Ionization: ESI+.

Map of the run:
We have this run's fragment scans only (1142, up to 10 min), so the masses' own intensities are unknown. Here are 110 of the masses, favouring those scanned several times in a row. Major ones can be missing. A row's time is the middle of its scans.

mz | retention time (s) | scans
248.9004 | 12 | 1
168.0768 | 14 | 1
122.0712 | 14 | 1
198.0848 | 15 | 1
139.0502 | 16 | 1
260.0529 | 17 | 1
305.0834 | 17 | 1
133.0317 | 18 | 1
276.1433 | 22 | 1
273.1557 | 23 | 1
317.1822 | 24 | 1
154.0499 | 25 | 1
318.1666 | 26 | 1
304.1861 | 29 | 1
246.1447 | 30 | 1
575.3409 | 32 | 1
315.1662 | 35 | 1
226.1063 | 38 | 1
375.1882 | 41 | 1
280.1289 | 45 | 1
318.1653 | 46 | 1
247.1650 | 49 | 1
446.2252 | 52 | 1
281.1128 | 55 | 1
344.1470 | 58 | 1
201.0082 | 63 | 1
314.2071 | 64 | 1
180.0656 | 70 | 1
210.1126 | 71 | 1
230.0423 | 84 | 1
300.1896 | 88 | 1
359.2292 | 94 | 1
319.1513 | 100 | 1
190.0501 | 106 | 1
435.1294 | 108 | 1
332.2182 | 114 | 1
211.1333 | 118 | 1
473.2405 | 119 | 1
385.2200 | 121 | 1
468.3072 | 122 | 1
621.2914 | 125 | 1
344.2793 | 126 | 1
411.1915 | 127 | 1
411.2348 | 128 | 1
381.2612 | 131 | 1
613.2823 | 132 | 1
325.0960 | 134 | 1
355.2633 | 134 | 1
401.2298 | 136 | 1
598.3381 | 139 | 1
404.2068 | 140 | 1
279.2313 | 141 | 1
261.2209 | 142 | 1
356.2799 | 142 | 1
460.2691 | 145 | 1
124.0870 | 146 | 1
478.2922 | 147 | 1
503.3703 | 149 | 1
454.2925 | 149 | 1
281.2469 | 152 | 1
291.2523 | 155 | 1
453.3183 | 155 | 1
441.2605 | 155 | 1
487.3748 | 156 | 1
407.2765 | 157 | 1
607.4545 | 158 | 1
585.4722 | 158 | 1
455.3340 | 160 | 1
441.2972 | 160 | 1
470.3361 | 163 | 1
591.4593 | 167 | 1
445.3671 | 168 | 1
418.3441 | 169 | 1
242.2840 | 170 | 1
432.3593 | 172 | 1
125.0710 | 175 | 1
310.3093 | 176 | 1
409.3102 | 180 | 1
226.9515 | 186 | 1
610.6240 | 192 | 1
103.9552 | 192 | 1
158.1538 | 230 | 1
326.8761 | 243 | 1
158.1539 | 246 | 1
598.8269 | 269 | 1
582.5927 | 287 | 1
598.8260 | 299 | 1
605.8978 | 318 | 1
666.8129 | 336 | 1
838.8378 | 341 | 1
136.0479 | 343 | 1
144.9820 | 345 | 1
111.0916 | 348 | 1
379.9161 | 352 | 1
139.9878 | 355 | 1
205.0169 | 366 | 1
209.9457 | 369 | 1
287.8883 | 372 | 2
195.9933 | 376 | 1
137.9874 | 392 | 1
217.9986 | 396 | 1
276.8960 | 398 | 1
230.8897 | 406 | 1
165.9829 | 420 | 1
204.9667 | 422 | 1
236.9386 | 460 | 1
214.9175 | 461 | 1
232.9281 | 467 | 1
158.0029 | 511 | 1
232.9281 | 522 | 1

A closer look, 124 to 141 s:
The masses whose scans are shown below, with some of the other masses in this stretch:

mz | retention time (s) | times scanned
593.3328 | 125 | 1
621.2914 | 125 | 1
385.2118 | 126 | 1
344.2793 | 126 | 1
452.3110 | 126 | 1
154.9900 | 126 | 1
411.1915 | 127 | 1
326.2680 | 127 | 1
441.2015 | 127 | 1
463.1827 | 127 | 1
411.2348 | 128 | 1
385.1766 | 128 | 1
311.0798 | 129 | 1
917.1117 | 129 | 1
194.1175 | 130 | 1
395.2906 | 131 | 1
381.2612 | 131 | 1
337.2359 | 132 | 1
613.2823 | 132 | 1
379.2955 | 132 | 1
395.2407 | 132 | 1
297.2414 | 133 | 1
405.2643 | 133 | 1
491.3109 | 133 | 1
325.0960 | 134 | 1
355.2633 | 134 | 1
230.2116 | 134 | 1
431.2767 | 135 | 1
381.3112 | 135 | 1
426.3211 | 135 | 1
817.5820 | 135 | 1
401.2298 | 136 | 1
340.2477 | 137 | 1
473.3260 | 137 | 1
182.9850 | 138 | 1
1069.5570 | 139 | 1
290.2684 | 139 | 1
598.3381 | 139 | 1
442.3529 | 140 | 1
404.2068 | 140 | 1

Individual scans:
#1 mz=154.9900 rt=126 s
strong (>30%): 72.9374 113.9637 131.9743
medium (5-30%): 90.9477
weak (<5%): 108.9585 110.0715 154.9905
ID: Reads as inorganic or metal-containing ion.

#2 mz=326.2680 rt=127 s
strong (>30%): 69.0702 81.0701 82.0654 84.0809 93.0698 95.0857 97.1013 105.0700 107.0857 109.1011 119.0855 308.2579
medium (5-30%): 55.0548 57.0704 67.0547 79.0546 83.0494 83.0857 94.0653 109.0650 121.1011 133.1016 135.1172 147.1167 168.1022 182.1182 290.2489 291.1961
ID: Tentatively the lipid SPB 19:3;O3 (C19H35NO3, [M+H]+).
Peak formulas, by exact mass: 308.2579 = C19H34NO2+ loss of H2O | 290.2489 = C19H32NO+ loss of 2 H2O | 182.1182 = C10H16NO2+ | 168.1022 = C9H14NO2+ | 147.1167 = C11H15+ | 135.1172 = C10H15+ | 133.1016 = C10H13+ | 121.1011 = C9H13+ | 119.0855 = C9H11+ | 109.1011 = C8H13+ | 109.0650 = C7H9O+ | 107.0857 = C8H11+ | 105.0700 = C8H9+ | 97.1013 = C7H13+ | 95.0857 = C7H11+ | 94.0653 = C6H8N+ | 93.0698 = C7H9+ | 84.0809 = C5H10N+ | 83.0857 = C6H11+ | 83.0494 = C5H7O+ | 82.0654 = C5H8N+ | 81.0701 = C6H9+ | 79.0546 = C6H7+ | 69.0702 = C5H9+ | 67.0547 = C5H7+ | 57.0704 = C4H9+ | 55.0548 = C4H7+

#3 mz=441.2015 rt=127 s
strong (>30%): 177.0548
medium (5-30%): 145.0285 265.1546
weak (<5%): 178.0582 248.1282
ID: Putatively Diferuloyl putrescine (C24H28N2O6, [M+H]+): COc1cc(C=CC(=O)NCCCCNC(=O)C=Cc2ccc(O)c(OC)c2)ccc1O A positional isomer or stereoisomer could give the same spectrum.
Peak formulas, by exact mass: 265.1546 = C14H21N2O3+ (piece *NCCCCNC(=O)C=Cc1ccc(O)c(OC)c1) | 248.1282 = C14H18NO3+ (piece *CCCCNC(=O)C=Cc1ccc(O)c(OC)c1) | 177.0548 = C10H9O3+ feruloyl acylium | 145.0285 = C9H5O2+

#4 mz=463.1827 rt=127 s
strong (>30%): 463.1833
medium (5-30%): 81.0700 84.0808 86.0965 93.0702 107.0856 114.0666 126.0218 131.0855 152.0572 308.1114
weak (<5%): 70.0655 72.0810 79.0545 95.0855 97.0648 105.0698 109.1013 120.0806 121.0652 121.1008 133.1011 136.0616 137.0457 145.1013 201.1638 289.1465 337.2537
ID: Comes out with scan 3, and the two masses fit one molecule, C24H28N2O6, as [M+H]+ there and [M+Na]+ here. [M+Na]+ of C24H28N2O6, probably Diferuloyl putrescine, COc1cc(C=CC(=O)NCCCCNC(=O)C=Cc2ccc(O)c(OC)c2)ccc1O. This ion alone may not settle the call.
Peak formulas, by exact mass: 463.1833 = precursor | 308.1114 = C13H19NNaO6+ | 289.1465 = C20H19NO+• | 201.1638 = C15H21+ | 152.0572 = C7H8N2O2+• | 145.1013 = C11H13+ | 133.1011 = C10H13+ | 131.0855 = C10H11+ | 121.1008 = C9H13+ | 121.0652 = C8H9O+ | 120.0806 = C8H10N+ | 109.1013 = C8H13+ | 107.0856 = C8H11+ | 105.0698 = C8H9+ | 97.0648 = C6H9O+ | 95.0855 = C7H11+ | 93.0702 = C7H9+ | 86.0965 = C5H12N+ | 84.0808 = C5H10N+ | 81.0700 = C6H9+ | 79.0545 = C6H7+ | 72.0810 = C4H10N+ | 70.0655 = C4H8N+

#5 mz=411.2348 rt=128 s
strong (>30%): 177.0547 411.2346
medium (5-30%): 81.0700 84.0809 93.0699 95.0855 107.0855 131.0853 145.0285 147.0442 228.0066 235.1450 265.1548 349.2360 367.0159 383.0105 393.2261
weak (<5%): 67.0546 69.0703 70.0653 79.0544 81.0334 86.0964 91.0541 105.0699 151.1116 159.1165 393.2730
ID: Losses from the precursor: H2O to 393.2261. Low-mass fragments fit 159.1165 C12H15+, 131.0853 C10H11+, 107.0855 C8H11+, 105.0699 C8H9+, 95.0855 C7H11+, 93.0699 C7H9+, 91.0541 C7H7+, 86.0964 C5H12N+, 84.0809 C5H10N+, 81.0700 C6H9+, 81.0334 C5H5O+, 79.0544 C6H7+, 70.0653 C4H8N+, 69.0703 C5H9+, 67.0546 C5H7+. Possible markers: 84.0809 (lysine or pipecolate immonium). No formula scored well. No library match.

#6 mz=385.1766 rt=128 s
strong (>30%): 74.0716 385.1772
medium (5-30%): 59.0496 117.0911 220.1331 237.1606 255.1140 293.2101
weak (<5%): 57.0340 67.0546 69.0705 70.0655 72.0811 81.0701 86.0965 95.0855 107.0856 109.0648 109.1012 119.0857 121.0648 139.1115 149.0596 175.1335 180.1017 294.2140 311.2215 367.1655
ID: Losses from the precursor: H2O to 367.1655. Low-mass fragments fit 121.0648 C8H9O+, 117.0911 C6H13O2+, 109.1012 C8H13+, 107.0856 C8H11+, 95.0855 C7H11+, 86.0965 C5H12N+, 81.0701 C6H9+, 74.0716 C2H8N3+, 72.0811 C4H10N+, 69.0705 C5H9+, 67.0546 C5H7+, 59.0496 C3H7O+. No formula scored well. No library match.

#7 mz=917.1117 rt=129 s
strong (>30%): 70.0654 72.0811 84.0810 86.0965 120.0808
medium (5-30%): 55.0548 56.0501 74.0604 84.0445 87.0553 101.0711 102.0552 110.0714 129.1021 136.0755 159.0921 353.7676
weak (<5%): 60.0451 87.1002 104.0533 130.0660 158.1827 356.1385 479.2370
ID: Low-mass fragments fit 159.0921 C10H11N2+, 120.0808 C8H10N+, 110.0714 C5H8N3+, 102.0552 C4H8NO2+, 101.0711 C4H9N2O+, 87.0553 C3H7N2O+, 86.0965 C5H12N+, 84.0810 C5H10N+, 84.0445 C4H6NO+, 74.0604 C3H8NO+, 72.0811 C4H10N+, 70.0654 C4H8N+, 56.0501 C3H6N+, 55.0548 C4H7+. Possible markers: 120.0808 (phenylalanine immonium), 86.0965 (leucine or isoleucine immonium), 84.0810 (lysine or pipecolate immonium). No formula scored well. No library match.

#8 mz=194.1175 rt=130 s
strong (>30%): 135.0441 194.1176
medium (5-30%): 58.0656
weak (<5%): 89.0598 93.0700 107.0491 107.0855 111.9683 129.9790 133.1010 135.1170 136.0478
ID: [M]+ of C11H16NO2; best candidate, uncertain: (4-carboxyphenyl)methyl-trimethylazanium, C[N+](C)(C)Cc1ccc(C(=O)O)cc1.
Peak formulas, by exact mass: 194.1176 = precursor | 135.1170 = C10H15+ loss of CHNO2 | 135.0441 = C8H7O2+ loss of C3H9N | 107.0491 = C7H7O+ loss of C4H9NO | 93.0700 = C7H9+ | 58.0656 = C3H8N+
Candidates for C11H16NO2 [M]+, with the chance of each: 0.56 (4-carboxyphenyl)methyl-trimethylazanium, C[N+](C)(C)Cc1ccc(C(=O)O)cc1 | 0.06 (3-carboxyphenyl)methyl-trimethylazanium, C[N+](C)(C)Cc1cccc(C(=O)O)c1 | 0.38 other

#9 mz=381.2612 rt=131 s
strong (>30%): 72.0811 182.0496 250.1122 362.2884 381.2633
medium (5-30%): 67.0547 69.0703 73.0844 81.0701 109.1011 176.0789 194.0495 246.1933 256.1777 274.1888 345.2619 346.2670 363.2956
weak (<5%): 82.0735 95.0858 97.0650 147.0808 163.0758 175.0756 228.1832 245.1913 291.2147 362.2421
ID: Low-mass fragments fit 109.1011 C8H13+, 97.0650 C6H9O+, 95.0858 C7H11+, 81.0701 C6H9+, 72.0811 C4H10N+, 69.0703 C5H9+, 67.0547 C5H7+. No formula scored well. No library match.

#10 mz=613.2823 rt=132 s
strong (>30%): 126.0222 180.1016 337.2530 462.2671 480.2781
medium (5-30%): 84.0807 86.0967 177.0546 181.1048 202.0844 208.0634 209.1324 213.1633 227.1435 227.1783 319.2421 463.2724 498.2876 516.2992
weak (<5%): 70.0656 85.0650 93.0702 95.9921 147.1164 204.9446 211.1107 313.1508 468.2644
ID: [M+NH4]+ of C26H45NO10S2; a weak lead is 3-Sulfocholyltaurine, CC(CCC(=O)NCCS(=O)(=O)O)C1CCC2C3C(O)CC4CC(OS(=O)(=O)O)CCC4(C)C3CC(O)C12C or something close to it. Class: Steroids and steroid derivatives.
Peak formulas, by exact mass: 516.2992 = C26H46NO7S+ loss of H3NO3S | 468.2644 = C21H42NO8S+ | 227.1435 = C16H19O+ | 213.1633 = C16H21+ | 208.0634 = C7H14NO4S+ | 180.1016 = C10H14NO2+ | 177.0546 = C10H9O3+ | 147.1164 = C11H15+ | 126.0222 = C2H8NO3S+ | 86.0967 = C5H12N+ | 84.0807 = C5H10N+
Candidates for C26H45NO10S2 [M+NH4]+, with the chance of each: 0.28 3-Sulfocholyltaurine, CC(CCC(=O)NCCS(=O)(=O)O)C1CCC2C3C(O)CC4CC(OS(=O)(=O)O)CCC4(C)C3CC(O)C12C | 0.14 CC(CCC(=O)NCCS(=O)(=O)O)C1CCC2C3C(OS(=O)(=O)O)CC4CC(O)CCC4(C)C3CC(O)C12C | 0.03 CC(CCC(=O)NCCS(=O)(=O)O)C1CCC2C3C(O)CC4CC(O)CCC4(C)C3CC(OS(=O)(=O)O)C12C (in silico) | 0.55 other

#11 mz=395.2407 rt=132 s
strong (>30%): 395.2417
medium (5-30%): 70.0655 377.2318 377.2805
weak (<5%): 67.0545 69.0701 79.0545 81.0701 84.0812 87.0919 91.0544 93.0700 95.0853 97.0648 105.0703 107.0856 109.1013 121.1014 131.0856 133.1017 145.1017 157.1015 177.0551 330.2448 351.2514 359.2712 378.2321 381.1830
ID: Losses from the precursor: H2O to 377.2318, CO2 to 351.2514. Low-mass fragments fit 157.1015 C12H13+, 145.1017 C11H13+, 133.1017 C10H13+, 131.0856 C10H11+, 121.1014 C9H13+, 109.1013 C8H13+, 107.0856 C8H11+, 105.0703 C8H9+, 97.0648 C6H9O+, 95.0853 C7H11+, 93.0700 C7H9+, 91.0544 C7H7+, 87.0919 C4H11N2+, 84.0812 C5H10N+, 81.0701 C6H9+, 79.0545 C6H7+, 70.0655 C4H8N+, 69.0701 C5H9+, 67.0545 C5H7+. Possible markers: 91.0544 (benzyl or tropylium), 70.0655 (proline immonium). No formula scored well. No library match.

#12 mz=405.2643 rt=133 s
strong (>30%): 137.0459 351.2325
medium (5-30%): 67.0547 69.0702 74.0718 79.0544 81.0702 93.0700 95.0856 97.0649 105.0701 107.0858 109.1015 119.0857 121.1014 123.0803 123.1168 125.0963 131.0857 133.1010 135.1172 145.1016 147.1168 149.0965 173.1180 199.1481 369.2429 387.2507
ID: Candidate ion formulas, none certain: C25H33N4O+, score 0.61. Top candidate: [M+H]+ of C25H32N4O. Assuming C25H33N4O+: assigned product ions: 199.1481 C15H19+, 149.0965 C10H13O+, 147.1168 C11H15+, 145.1016 C11H13+, 137.0459 C5H5N4O+, 135.1172 C10H15+, 133.1010 C10H13+, 131.0857 C10H11+, 125.0963 C8H13O+, 123.1168 C9H15+, 123.0803 C8H11O+, 121.1014 C9H13+, 119.0857 C9H11+, 109.1015 C8H13+, 107.0858 C8H11+, 105.0701 C8H9+, 97.0649 C6H9O+, 95.0856 C7H11+, 93.0700 C7H9+, 81.0702 C6H9+, 79.0544 C6H7+, 69.0702 C5H9+, 67.0547 C5H7+. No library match.

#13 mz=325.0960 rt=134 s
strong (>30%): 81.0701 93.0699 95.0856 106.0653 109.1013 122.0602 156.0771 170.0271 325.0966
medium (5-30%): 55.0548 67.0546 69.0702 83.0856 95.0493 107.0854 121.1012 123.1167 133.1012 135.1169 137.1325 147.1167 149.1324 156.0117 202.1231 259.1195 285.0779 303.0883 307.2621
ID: C13H17N4O4S+; most likely C13H16N4O4S as [M+H]+. No structure assigned. This scan alone may not settle the call.
Peak formulas, by exact mass: 325.0966 = precursor | 285.0779 = C11H15N3O4S+• | 259.1195 = C13H15N4O2+ loss of H2O2S | 170.0271 = C7H8NO2S+ | 156.0771 = C6H10N3O2+ | 156.0117 = C6H6NO2S+ | 149.1324 = C11H17+ | 147.1167 = C11H15+ | 137.1325 = C10H17+ | 135.1169 = C10H15+ | 133.1012 = C10H13+ | 123.1167 = C9H15+ | 122.0602 = C7H8NO+ | 121.1012 = C9H13+ | 109.1013 = C8H13+ | 107.0854 = C8H11+ | 106.0653 = C7H8N+ | 95.0856 = C7H11+ | 95.0493 = C6H7O+ | 93.0699 = C7H9+ | 83.0856 = C6H11+ | 81.0701 = C6H9+ | 69.0702 = C5H9+ | 67.0546 = C5H7+ | 55.0548 = C4H7+

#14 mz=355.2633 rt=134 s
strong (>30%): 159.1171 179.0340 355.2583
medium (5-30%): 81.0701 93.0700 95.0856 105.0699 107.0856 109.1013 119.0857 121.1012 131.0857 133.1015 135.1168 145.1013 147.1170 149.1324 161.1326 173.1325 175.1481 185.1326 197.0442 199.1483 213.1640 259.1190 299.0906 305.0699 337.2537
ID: Losses from the precursor: H2O to 337.2537. Low-mass fragments fit 173.1325 C13H17+, 161.1326 C12H17+, 159.1171 C12H15+, 149.1324 C11H17+, 147.1170 C11H15+, 145.1013 C11H13+, 135.1168 C10H15+, 133.1015 C10H13+, 131.0857 C10H11+, 121.1012 C9H13+, 119.0857 C9H11+, 109.1013 C8H13+, 107.0856 C8H11+, 105.0699 C8H9+, 95.0856 C7H11+, 93.0700 C7H9+, 81.0701 C6H9+. No formula scored well. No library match.

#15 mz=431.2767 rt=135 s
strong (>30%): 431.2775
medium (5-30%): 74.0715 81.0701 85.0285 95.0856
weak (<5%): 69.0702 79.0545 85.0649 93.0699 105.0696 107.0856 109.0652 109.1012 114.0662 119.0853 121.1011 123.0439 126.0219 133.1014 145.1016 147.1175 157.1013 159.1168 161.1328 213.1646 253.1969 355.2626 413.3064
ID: Low-mass fragments fit 161.1328 C12H17+, 159.1168 C12H15+, 157.1013 C12H13+, 147.1175 C11H15+, 145.1016 C11H13+, 133.1014 C10H13+, 121.1011 C9H13+, 119.0853 C9H11+, 114.0662 C4H8N3O+, 109.1012 C8H13+, 109.0652 C7H9O+, 107.0856 C8H11+, 105.0696 C8H9+, 95.0856 C7H11+, 93.0699 C7H9+, 85.0649 C5H9O+, 85.0285 C4H5O2+, 81.0701 C6H9+, 79.0545 C6H7+, 74.0715 C2H8N3+, 69.0702 C5H9+. Candidate ion formulas, none certain: C22H35N6O3+, score 0.11. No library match.

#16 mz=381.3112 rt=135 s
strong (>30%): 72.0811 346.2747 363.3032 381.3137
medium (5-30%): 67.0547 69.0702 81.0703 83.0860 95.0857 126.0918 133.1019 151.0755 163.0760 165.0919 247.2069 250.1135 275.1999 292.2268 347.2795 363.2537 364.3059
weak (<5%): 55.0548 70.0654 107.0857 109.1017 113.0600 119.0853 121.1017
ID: C22H41N2O3+; most likely C22H40N2O3 as [M+H]+. No structure assigned.
Peak formulas, by exact mass: 381.3137 = precursor | 346.2747 = C22H36NO2+ loss of H2O + NH3 | 292.2268 = C18H30NO2+ loss of C4H11NO | 247.2069 = C17H27O+ | 165.0919 = C10H13O2+ | 163.0760 = C10H11O2+ | 151.0755 = C9H11O2+ | 133.1019 = C10H13+ | 126.0918 = C7H12NO+ | 121.1017 = C9H13+ | 119.0853 = C9H11+ | 113.0600 = C6H9O2+ | 109.1017 = C8H13+ | 107.0857 = C8H11+ | 95.0857 = C7H11+ | 83.0860 = C6H11+ | 81.0703 = C6H9+ | 72.0811 = C4H10N+ | 70.0654 = C4H8N+ | 69.0702 = C5H9+ | 67.0547 = C5H7+ | 55.0548 = C4H7+

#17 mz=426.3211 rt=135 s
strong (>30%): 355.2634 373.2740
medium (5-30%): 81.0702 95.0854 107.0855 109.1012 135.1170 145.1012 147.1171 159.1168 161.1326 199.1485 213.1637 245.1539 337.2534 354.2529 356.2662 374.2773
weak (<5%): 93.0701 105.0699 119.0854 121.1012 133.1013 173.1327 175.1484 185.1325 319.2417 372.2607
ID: [M+NH4]+ of C24H40O5, probably Muricholic acid, CC(CCC(=O)O)C1CCC2C3C(O)C(O)C4CC(O)CCC4(C)C3CCC12C.
Peak formulas, by exact mass: 373.2740 = C24H37O3+ loss of 2 H2O + NH3 | 355.2634 = C24H35O2+ | 337.2534 = C24H33O+ | 213.1637 = C16H21+ | 199.1485 = C15H19+ | 185.1325 = C14H17+ | 173.1327 = C13H17+ | 161.1326 = C12H17+ | 159.1168 = C12H15+ | 147.1171 = C11H15+ | 145.1012 = C11H13+ | 135.1170 = C10H15+ | 133.1013 = C10H13+ | 121.1012 = C9H13+ | 119.0854 = C9H11+ | 109.1012 = C8H13+ | 107.0855 = C8H11+ | 105.0699 = C8H9+ | 95.0854 = C7H11+ | 93.0701 = C7H9+ | 81.0702 = C6H9+
Candidates for C24H40O5 [M+NH4]+, with the chance of each: 0.72 Muricholic acid, CC(CCC(=O)O)C1CCC2C3C(O)C(O)C4CC(O)CCC4(C)C3CCC12C | 0.05 CC(CCC(=O)O)C1CCC2C3C(O)CC4CC(O)CCC4(C)C3C(O)CC12C | 0.23 other

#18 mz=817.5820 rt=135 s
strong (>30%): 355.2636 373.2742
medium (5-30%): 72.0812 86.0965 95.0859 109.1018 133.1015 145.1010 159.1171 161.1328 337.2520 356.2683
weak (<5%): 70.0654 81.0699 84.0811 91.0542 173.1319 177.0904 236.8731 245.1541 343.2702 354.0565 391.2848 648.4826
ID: Elutes with scan 17, and together they fit one molecule, C24H40O5, as [M+NH4]+ there and [2M+H]+ here. From this scan alone: Low-mass fragments fit 161.1328 C12H17+, 159.1171 C12H15+, 145.1010 C11H13+, 133.1015 C10H13+, 109.1018 C8H13+, 95.0859 C7H11+, 86.0965 C5H12N+, 72.0812 C4H10N+. No formula scored well. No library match.

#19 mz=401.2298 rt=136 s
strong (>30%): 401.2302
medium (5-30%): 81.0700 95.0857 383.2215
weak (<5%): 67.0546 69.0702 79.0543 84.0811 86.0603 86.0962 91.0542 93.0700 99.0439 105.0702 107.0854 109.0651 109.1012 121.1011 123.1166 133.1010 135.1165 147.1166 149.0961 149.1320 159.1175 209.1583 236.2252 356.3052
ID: Low-mass fragments fit 159.1175 C12H15+, 149.1320 C11H17+, 149.0961 C10H13O+, 147.1166 C11H15+, 135.1165 C10H15+, 133.1010 C10H13+, 123.1166 C9H15+, 121.1011 C9H13+, 109.1012 C8H13+, 109.0651 C7H9O+, 107.0854 C8H11+, 105.0702 C8H9+, 95.0857 C7H11+, 93.0700 C7H9+, 91.0542 C7H7+, 86.0962 C5H12N+, 86.0603 C4H8NO+, 84.0811 C5H10N+, 81.0700 C6H9+, 79.0543 C6H7+, 69.0702 C5H9+, 67.0546 C5H7+. Possible markers: 91.0542 (benzyl or tropylium), 86.0962 (leucine or isoleucine immonium), 84.0811 (lysine or pipecolate immonium). No formula scored well. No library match.

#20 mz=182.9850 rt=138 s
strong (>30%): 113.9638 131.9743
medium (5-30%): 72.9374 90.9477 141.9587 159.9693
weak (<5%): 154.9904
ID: Reads as inorganic or metal-containing ion.

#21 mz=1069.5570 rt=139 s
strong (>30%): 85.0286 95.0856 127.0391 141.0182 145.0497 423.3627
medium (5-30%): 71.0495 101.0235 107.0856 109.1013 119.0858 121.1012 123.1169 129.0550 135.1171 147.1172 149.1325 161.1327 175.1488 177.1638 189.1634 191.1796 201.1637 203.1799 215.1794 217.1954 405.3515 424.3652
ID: [M+H]+ of C54H84O21; probably Soyasaponin bg, CC1=C(O)C(=O)CC(OC2CC(C)(C)CC3C4=CCC5C6(C)CCC(OC7OC(C(=O)O)C(O)C(O)C7OC7OC(CO)C(O)C(O)C7OC7OC(C)C(O)C(O)C7O)C(C)(CO)C6CCC5(C)C4(C)CCC23C)O1 or a near isomer.
Peak formulas, by exact mass: 423.3627 = C30H47O+ | 405.3515 = C30H45+ | 217.1954 = C16H25+ | 215.1794 = C16H23+ | 203.1799 = C15H23+ | 201.1637 = C15H21+ | 191.1796 = C14H23+ | 189.1634 = C14H21+ | 177.1638 = C13H21+ | 175.1488 = C13H19+ | 161.1327 = C12H17+ | 149.1325 = C11H17+ | 147.1172 = C11H15+ | 145.0497 = C6H9O4+ | 141.0182 = C6H5O4+ | 135.1171 = C10H15+ | 129.0550 = C6H9O3+ | 127.0391 = C6H7O3+ | 123.1169 = C9H15+ | 121.1012 = C9H13+ | 119.0858 = C9H11+ | 109.1013 = C8H13+ | 107.0856 = C8H11+ | 101.0235 = C4H5O3+ | 95.0856 = C7H11+ | 85.0286 = C4H5O2+ | 71.0495 = C4H7O+
Candidates, with the chance of each: 0.21 Soyasaponin bg, CC1=C(O)C(=O)CC(OC2CC(C)(C)CC3C4=CCC5C6(C)CCC(OC7OC(C(=O)O)C(O)C(O)C7OC7OC(CO)C(O)C(O)C7OC7OC(C)C(O)C(O)C7O)C(C)(CO)C6CCC5(C)C4(C)CCC23C)O1 as [M+H]+ | 0.03 Primulic acid, CC1OC(OC2C(OC3CCC4(C)C(CCC5(C)C4CC=C4C6CC(C)(C)CCC6(CO)C(O)CC45C)C3(C)C)OC(C(=O)O)C(OC3OC(COC4OC(CO)C(O)C(O)C4O)C(O)C(O)C3O)C2O)C(O)C(O)C1O as [M+H-2H2O]+ | 0.76 other

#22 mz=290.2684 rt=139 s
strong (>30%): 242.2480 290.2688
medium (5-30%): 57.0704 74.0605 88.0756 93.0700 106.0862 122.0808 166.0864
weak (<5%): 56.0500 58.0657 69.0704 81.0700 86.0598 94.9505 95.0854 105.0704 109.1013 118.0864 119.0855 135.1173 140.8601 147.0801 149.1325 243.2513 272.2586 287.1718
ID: [M+H]+ of C16H35NO3; a weak lead is N,N-bis(2-hydroxyethyl)dodecan-1-amine oxide, CCCCCCCCCCCC[N+]([O-])(CCO)CCO or something close to it. Class: Organonitrogen compounds.
Peak formulas, by exact mass: 290.2688 = precursor | 272.2586 = C16H34NO2+ loss of H2O | 242.2480 = C15H32NO+ loss of CH4O2 | 149.1325 = C11H17+ | 122.0808 = C4H12NO3+ | 119.0855 = C9H11+ | 118.0864 = C5H12NO2+ | 106.0862 = C4H12NO2+ | 95.0854 = C7H11+ | 93.0700 = C7H9+ | 88.0756 = C4H10NO+ | 86.0598 = C4H8NO+ | 81.0700 = C6H9+ | 74.0605 = C3H8NO+ | 69.0704 = C5H9+ | 58.0657 = C3H8N+ | 57.0704 = C4H9+ | 56.0500 = C3H6N+
Candidates for C16H35NO3 [M+H]+, with the chance of each: 0.29 N,N-bis(2-hydroxyethyl)dodecan-1-amine oxide, CCCCCCCCCCCC[N+]([O-])(CCO)CCO | 0.71 other

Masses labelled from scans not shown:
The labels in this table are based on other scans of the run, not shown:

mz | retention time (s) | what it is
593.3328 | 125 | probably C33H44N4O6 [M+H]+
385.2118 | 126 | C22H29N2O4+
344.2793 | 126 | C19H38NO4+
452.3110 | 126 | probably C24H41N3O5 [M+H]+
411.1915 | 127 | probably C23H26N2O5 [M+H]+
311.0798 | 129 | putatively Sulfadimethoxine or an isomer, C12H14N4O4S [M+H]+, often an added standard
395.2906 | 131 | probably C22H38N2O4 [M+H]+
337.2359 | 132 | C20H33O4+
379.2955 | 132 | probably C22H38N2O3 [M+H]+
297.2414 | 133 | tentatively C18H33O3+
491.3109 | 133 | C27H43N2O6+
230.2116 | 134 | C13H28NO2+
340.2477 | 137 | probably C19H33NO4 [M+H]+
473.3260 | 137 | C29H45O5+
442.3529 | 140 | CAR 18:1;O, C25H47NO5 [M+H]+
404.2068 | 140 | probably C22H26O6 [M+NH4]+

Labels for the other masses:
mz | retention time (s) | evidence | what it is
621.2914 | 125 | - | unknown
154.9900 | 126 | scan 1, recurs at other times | probably an inorganic or metal-containing ion (perhaps background, or a peak's tail)
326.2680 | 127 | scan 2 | tentatively SPB 19:3;O3, C19H35NO3 [M+H]+
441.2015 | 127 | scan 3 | putatively Diferuloyl putrescine, C24H28N2O6 [M+H]+
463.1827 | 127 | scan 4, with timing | probably [M+Na]+ of the molecule that gives 441.2015 (putatively Diferuloyl putrescine)
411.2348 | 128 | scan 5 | unknown
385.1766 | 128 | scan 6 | unknown
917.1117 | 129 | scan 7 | unknown
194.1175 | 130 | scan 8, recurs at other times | tentatively (4-carboxyphenyl)methyl-trimethylazanium, C11H16NO2 [M]+, usually a lab contaminant (perhaps background, or a peak's tail)
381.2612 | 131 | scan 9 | unknown
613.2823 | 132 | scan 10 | tentatively 3-Sulfocholyltaurine or an isomer, C26H45NO10S2 [M+NH4]+
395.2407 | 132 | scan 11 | unknown
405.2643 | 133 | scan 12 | unknown
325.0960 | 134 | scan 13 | probably C13H16N4O4S [M+H]+
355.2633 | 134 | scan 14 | unknown
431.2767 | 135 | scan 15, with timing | probably [M+Na]+ of the molecule that gives 426.3211 (likely Muricholic acid)
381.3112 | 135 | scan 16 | probably C22H40N2O3 [M+H]+
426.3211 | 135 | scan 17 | likely Muricholic acid, C24H40O5 [M+NH4]+
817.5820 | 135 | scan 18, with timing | probably [2M+H]+ of the molecule that gives 426.3211 (likely Muricholic acid)
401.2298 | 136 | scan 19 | unknown
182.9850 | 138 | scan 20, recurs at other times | probably an inorganic or metal-containing ion (perhaps background, or a peak's tail)
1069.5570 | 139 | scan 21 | likely Soyasaponin bg or an isomer, C54H84O21 [M+H]+
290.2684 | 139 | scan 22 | tentatively N,N-bis(2-hydroxyethyl)dodecan-1-amine oxide or an isomer, C16H35NO3 [M+H]+, usually a lab contaminant
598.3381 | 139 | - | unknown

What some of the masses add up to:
- At 127 s, 2 masses probably come from one molecule, putatively Diferuloyl putrescine (C24H28N2O6): 441.2015 [M+H]+ and 463.1827 [M+Na]+.
- At 135 s, 3 masses probably come from one molecule, likely Muricholic acid (C24H40O5): 426.3211 [M+NH4]+, 431.2767 [M+Na]+ and 817.5820 [2M+H]+.